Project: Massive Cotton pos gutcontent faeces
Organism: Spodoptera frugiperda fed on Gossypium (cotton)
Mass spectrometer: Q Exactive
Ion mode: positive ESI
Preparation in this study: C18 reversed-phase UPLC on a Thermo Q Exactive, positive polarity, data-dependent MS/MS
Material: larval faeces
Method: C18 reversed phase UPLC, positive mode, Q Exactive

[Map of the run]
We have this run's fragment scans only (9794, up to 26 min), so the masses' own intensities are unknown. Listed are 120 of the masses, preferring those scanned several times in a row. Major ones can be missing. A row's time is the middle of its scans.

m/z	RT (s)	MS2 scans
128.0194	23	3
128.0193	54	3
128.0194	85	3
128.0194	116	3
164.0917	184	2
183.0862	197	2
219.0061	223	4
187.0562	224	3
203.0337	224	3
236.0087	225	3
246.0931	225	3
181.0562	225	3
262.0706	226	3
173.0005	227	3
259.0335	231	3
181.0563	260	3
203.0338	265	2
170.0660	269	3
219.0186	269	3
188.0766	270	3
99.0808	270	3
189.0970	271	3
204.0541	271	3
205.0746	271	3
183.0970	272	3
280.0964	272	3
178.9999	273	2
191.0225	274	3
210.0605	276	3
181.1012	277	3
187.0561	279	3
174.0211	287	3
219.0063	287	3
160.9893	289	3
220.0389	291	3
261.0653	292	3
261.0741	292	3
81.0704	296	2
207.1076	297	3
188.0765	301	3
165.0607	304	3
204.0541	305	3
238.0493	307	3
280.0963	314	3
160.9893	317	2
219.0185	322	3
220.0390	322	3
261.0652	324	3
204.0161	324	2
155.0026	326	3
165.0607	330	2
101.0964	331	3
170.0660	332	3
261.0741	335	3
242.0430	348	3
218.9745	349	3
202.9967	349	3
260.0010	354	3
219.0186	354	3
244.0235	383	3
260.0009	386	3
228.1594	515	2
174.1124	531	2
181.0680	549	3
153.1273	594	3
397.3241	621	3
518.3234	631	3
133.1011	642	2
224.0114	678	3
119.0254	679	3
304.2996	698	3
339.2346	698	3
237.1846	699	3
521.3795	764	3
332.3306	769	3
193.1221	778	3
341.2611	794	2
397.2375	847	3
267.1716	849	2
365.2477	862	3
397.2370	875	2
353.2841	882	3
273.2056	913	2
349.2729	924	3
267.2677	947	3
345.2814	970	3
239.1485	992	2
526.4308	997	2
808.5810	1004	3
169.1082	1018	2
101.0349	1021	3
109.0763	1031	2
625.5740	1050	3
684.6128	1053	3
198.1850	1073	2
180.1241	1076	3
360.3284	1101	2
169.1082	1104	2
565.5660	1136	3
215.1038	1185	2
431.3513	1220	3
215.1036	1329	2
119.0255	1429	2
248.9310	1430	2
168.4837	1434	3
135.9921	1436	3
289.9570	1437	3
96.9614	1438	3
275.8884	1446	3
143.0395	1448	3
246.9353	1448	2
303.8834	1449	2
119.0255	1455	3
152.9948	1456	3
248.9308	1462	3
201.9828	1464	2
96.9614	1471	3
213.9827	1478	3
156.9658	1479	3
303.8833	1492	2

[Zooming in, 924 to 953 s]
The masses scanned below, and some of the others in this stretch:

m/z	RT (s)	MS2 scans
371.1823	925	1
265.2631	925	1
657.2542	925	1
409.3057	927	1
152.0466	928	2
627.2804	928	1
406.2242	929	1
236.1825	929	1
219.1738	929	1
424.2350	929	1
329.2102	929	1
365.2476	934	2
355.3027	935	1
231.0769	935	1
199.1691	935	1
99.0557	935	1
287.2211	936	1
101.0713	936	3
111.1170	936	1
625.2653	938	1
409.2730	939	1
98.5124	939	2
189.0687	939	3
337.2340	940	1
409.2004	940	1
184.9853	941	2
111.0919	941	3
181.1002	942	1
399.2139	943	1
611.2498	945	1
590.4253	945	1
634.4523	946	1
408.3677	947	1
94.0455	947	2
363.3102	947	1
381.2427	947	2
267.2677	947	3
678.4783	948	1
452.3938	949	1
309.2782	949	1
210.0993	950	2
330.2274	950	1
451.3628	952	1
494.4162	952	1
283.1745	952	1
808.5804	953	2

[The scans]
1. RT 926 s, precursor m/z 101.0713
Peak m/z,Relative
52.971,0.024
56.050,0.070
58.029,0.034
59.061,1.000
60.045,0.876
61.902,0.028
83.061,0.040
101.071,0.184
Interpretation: Ion formula C4H9N2O+; adduct and structure open. Confidence 0.95.
Peak assignments:
- 56.050 C3H6N+ (loss of CH3NO)
- 59.061 C2H7N2+ (loss of C2H2O)
- 60.045 C2H6NO+ (loss of C2H3N)
- 83.061 C4H7N2+ (loss of H2O)
- 101.071 C4H9N2O+ precursor

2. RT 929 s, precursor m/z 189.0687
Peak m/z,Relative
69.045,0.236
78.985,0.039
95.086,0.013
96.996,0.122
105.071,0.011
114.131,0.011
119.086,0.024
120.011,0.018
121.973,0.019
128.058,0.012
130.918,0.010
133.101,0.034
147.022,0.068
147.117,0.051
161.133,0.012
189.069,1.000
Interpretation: Ion formula probably C7H13N2O2S+. A better scan would help confirm this. Confidence 0.70.
Peak assignments:
- 69.045 C3H5N2+ (loss of C4H8O2S)
- 78.985 CH3O2S+ (loss of C6H10N2)
- 95.086 C7H11+ (loss of H2N2O2S)
- 120.011 C3H6NO2S+ (loss of C4H7N)
- 147.022 C4H7N2O2S+ (loss of C3H6)
- 189.069 C7H13N2O2S+ precursor

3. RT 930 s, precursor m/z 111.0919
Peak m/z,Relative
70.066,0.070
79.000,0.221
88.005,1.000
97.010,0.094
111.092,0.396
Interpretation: Ion formula probably C6H11N2+. This spectrum alone may not be enough to confirm it. Some main peaks are unassigned, so the spectrum may be mixed.

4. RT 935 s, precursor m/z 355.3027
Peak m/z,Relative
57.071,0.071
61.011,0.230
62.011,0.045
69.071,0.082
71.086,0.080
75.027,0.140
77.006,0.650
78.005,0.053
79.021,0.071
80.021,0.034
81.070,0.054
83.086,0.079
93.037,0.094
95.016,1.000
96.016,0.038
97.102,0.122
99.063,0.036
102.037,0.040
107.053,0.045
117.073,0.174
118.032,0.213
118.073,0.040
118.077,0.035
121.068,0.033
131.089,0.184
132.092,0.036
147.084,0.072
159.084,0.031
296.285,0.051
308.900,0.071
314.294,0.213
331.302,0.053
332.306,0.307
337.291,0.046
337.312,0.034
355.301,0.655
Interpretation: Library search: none. No confident formula. Low-mass fragments fit 97.102 C7H13+, 83.086 C6H11+, 81.070 C6H9+, 71.086 C5H11+, 69.071 C5H9+, 57.071 C4H9+.

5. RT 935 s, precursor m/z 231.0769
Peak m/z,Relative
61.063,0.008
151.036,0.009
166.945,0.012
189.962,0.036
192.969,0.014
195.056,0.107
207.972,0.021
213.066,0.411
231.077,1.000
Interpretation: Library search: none. Candidate ion formulas, none certain: C12H11N2O3+, score 0.73. If right, neutral C12H10N2O3, [M+H]+. If C12H11N2O3+: fragment formulas: 213.066 C12H9N2O2+, 195.056 C12H7N2O+. Losses from the precursor: H2O to 213.066, 2 H2O to 195.056.

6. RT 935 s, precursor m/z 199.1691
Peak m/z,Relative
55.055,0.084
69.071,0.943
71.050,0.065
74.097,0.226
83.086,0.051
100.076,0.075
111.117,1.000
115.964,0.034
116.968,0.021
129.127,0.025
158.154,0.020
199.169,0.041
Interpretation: Ion C12H23O2+, likely [M+H]+ of C12H22O2; structure open. Confidence 0.88.
Peak assignments:
- 55.055 C4H7+ (loss of C8H16O2)
- 69.071 C5H9+ (loss of C7H14O2)
- 71.050 C4H7O+ (loss of C8H16O)
- 83.086 C6H11+ (loss of C6H12O2)
- 111.117 C8H15+ (loss of C4H8O2)
- 199.169 C12H23O2+ precursor

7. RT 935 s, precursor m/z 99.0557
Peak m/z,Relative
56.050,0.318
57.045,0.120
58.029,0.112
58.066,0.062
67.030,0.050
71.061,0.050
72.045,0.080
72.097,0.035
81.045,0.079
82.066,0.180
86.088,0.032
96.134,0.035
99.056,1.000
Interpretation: Ion formula C4H7N2O+; adduct and structure open. Confidence 1.00.
Peak assignments:
- 56.050 C3H6N+ (loss of HNCO)
- 57.045 C2H5N2+ (loss of C2H2O)
- 58.029 C2H4NO+ (loss of C2H3N)
- 67.030 C3H3N2+ (loss of CH4O)
- 71.061 C3H7N2+ (loss of CO)
- 72.045 C3H6NO+ (loss of HCN)
- 81.045 C4H5N2+ (loss of H2O)
- 99.056 C4H7N2O+ precursor

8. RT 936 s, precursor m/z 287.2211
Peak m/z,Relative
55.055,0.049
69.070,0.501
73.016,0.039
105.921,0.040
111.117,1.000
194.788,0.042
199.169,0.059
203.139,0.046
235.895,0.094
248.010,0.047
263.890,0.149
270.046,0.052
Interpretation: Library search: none. Candidate ion formulas, none certain: C16H31O4+, score 0.63. If right, neutral C16H30O4, [M+H]+. If C16H31O4+: assigned product ions: 111.117 C8H15+, 69.070 C5H9+, 55.055 C4H7+.

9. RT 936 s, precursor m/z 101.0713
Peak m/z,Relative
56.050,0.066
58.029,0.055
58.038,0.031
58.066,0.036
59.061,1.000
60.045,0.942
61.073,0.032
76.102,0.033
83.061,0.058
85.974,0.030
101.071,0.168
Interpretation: Ion formula C4H9N2O+; adduct and structure open. Confidence 0.95.
Peak assignments:
- 56.050 C3H6N+ (loss of CH3NO)
- 58.029 C2H4NO+ (loss of C2H5N)
- 59.061 C2H7N2+ (loss of C2H2O)
- 60.045 C2H6NO+ (loss of C2H3N)
- 83.061 C4H7N2+ (loss of H2O)
- 101.071 C4H9N2O+ precursor

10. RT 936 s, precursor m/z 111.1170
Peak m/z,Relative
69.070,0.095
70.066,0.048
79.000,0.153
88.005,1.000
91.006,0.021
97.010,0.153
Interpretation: Ion formula C8H15+; adduct and structure open. May be an in-source fragment. Some main peaks are unassigned, so the spectrum may be mixed.

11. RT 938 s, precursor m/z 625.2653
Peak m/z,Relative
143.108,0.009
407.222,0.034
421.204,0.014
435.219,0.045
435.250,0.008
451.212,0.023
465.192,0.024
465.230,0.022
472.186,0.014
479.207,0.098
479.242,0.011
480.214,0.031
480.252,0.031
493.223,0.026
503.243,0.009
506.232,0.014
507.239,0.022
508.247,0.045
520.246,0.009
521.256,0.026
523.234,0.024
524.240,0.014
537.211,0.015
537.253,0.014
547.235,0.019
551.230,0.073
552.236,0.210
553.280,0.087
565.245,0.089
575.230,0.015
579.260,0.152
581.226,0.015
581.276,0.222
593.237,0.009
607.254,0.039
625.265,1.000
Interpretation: Ion C35H37N4O7+, likely [M+H]+ of C35H36N4O7; structure open. Confidence 0.98.
Peak assignments:
- 407.222 C26H31O4+
- 451.212 C27H31O6+ (loss of C8H6N4O)
- 480.214 C26H30N3O6+ (loss of C9H7NO)
- 520.246 C29H34N3O6+ (loss of C6H3NO)
- 523.234 C31H31N4O4+ (loss of C4H6O3)
- 547.235 C33H31N4O4+ (loss of C2H6O3)
- 551.230 C32H31N4O5+ (loss of C3H6O2)
- 552.236 C32H32N4O5+•
- 565.245 C33H33N4O5+ (loss of C2H4O2)
- 575.230 C34H31N4O5+
- 579.260 C34H35N4O5+ (loss of CH2O2)
- 581.276 C34H37N4O5+ (loss of CO2)
- 625.265 C35H37N4O7+ precursor

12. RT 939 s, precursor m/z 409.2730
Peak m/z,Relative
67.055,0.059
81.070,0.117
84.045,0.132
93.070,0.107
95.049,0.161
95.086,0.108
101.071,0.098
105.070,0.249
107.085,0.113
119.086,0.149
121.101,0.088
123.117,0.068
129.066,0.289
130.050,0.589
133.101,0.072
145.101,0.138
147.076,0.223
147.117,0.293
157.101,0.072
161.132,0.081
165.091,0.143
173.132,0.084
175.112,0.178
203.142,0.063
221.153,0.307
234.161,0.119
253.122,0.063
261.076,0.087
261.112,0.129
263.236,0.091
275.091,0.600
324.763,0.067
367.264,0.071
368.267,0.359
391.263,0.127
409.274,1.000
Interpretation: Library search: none. No confident formula. Losses from the precursor: H2O to 391.263, C2H2O to 367.264. Low-mass fragments fit 173.132 C13H17+, 147.117 C11H15+, 147.076 C5H11N2O3+, 145.101 C11H13+, 133.101 C10H13+, 130.050 C5H8NO3+, 129.066 C5H9N2O2+, 123.117 C9H15+, 121.101 C9H13+, 119.086 C9H11+, 107.085 C8H11+, 105.070 C8H9+, 101.071 C4H9N2O+, 95.086 C7H11+, 95.049 C6H7O+, 93.070 C7H9+, 84.045 C4H6NO+, 81.070 C6H9+, 67.055 C5H7+.

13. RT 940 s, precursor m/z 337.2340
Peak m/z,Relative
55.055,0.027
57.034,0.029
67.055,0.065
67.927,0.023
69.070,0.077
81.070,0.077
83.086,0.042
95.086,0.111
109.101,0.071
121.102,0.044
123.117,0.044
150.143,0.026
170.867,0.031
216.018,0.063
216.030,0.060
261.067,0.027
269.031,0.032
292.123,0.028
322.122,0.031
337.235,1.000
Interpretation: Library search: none. No confident formula. Low-mass fragments fit 123.117 C9H15+, 121.102 C9H13+, 109.101 C8H13+, 95.086 C7H11+, 83.086 C6H11+, 81.070 C6H9+, 69.070 C5H9+, 67.055 C5H7+, 57.034 C3H5O+, 55.055 C4H7+.

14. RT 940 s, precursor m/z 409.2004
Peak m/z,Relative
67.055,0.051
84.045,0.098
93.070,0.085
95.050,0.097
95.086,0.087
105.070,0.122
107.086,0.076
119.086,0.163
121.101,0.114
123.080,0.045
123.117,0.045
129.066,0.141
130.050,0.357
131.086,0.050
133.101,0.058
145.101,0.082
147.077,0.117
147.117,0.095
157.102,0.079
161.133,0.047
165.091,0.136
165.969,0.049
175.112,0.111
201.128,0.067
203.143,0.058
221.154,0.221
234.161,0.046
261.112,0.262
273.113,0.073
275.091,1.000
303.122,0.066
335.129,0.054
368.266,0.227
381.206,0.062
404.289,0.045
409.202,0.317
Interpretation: Ion formula C25H29O5+; adduct and structure open. A better scan would help confirm this.

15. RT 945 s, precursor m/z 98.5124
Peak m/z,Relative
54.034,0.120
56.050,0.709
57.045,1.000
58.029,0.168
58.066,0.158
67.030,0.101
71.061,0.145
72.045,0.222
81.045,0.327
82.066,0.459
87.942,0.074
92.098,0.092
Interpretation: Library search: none. No confident formula.

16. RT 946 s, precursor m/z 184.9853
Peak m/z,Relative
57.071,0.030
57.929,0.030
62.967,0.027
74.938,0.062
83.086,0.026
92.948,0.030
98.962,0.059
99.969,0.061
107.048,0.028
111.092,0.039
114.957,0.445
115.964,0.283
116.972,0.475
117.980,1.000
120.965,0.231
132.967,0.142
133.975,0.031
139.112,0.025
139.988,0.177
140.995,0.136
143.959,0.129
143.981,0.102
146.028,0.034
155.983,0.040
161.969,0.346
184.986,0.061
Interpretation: Reads as inorganic or metal-containing ion. Confidence 0.80.

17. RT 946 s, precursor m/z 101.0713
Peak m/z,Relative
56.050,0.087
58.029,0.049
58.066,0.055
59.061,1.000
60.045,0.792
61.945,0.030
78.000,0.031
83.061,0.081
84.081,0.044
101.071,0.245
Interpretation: Ion formula C4H9N2O+; adduct and structure open. Confidence 0.95.
Peak assignments:
- 56.050 C3H6N+ (loss of CH3NO)
- 58.029 C2H4NO+ (loss of C2H5N)
- 58.066 C3H8N+ (loss of HNCO)
- 59.061 C2H7N2+ (loss of C2H2O)
- 60.045 C2H6NO+ (loss of C2H3N)
- 83.061 C4H7N2+ (loss of H2O)
- 101.071 C4H9N2O+ precursor

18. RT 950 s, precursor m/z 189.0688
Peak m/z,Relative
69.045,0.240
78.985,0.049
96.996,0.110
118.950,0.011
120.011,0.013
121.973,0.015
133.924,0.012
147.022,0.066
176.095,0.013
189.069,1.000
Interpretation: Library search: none. No confident formula. Losses from the precursor: C3H6 to 147.022. Low-mass fragments fit 69.045 C3H5N2+.

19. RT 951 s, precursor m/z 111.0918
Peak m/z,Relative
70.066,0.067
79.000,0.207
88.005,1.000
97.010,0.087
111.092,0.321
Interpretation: Ion formula C6H11N2+; adduct and structure open. A better scan would help confirm this. Some main peaks are unassigned, so the spectrum may be mixed.

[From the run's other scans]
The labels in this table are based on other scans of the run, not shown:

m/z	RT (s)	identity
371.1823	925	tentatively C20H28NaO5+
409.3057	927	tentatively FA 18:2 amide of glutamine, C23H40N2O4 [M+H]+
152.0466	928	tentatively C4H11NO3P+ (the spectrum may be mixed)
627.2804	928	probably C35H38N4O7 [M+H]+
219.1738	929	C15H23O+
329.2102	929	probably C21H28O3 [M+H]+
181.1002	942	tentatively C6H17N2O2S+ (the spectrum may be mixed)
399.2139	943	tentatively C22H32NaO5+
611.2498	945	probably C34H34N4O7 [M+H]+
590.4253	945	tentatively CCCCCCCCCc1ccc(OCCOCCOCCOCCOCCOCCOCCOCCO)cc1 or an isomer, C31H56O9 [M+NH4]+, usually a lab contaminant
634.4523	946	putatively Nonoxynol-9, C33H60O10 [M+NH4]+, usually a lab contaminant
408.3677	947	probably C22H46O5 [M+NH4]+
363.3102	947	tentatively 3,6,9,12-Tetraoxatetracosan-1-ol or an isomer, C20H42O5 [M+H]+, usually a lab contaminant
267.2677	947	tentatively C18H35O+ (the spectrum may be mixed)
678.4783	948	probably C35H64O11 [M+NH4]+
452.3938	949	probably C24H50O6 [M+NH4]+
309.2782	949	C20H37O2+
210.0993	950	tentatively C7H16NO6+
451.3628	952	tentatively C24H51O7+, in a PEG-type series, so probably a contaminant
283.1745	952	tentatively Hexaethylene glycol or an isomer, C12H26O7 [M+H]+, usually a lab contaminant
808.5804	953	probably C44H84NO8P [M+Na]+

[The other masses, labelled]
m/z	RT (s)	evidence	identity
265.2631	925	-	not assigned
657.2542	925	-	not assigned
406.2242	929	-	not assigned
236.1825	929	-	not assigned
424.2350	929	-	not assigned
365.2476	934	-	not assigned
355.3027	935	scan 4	not assigned
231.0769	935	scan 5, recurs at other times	not assigned (perhaps background, or a peak's tail)
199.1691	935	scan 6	probably C12H22O2 [M+H]+
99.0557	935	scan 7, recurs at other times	C4H7N2O+ (perhaps background, or a peak's tail)
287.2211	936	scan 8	not assigned
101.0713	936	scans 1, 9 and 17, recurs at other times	C4H9N2O+ (perhaps background, or a peak's tail)
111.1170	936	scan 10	probably C8H15+ (the spectrum may be mixed)
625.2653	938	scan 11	probably C35H36N4O7 [M+H]+
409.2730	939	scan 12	not assigned
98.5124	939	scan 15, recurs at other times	not assigned (perhaps background, or a peak's tail)
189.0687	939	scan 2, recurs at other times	tentatively C7H13N2O2S+ (perhaps background, or a peak's tail)
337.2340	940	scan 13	not assigned
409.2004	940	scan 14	probably C25H29O5+
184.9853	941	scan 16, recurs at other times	probably an inorganic or metal-containing ion (perhaps background, or a peak's tail)
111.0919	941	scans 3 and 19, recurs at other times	tentatively C6H11N2+ (the spectrum may be mixed) (perhaps background, or a peak's tail)
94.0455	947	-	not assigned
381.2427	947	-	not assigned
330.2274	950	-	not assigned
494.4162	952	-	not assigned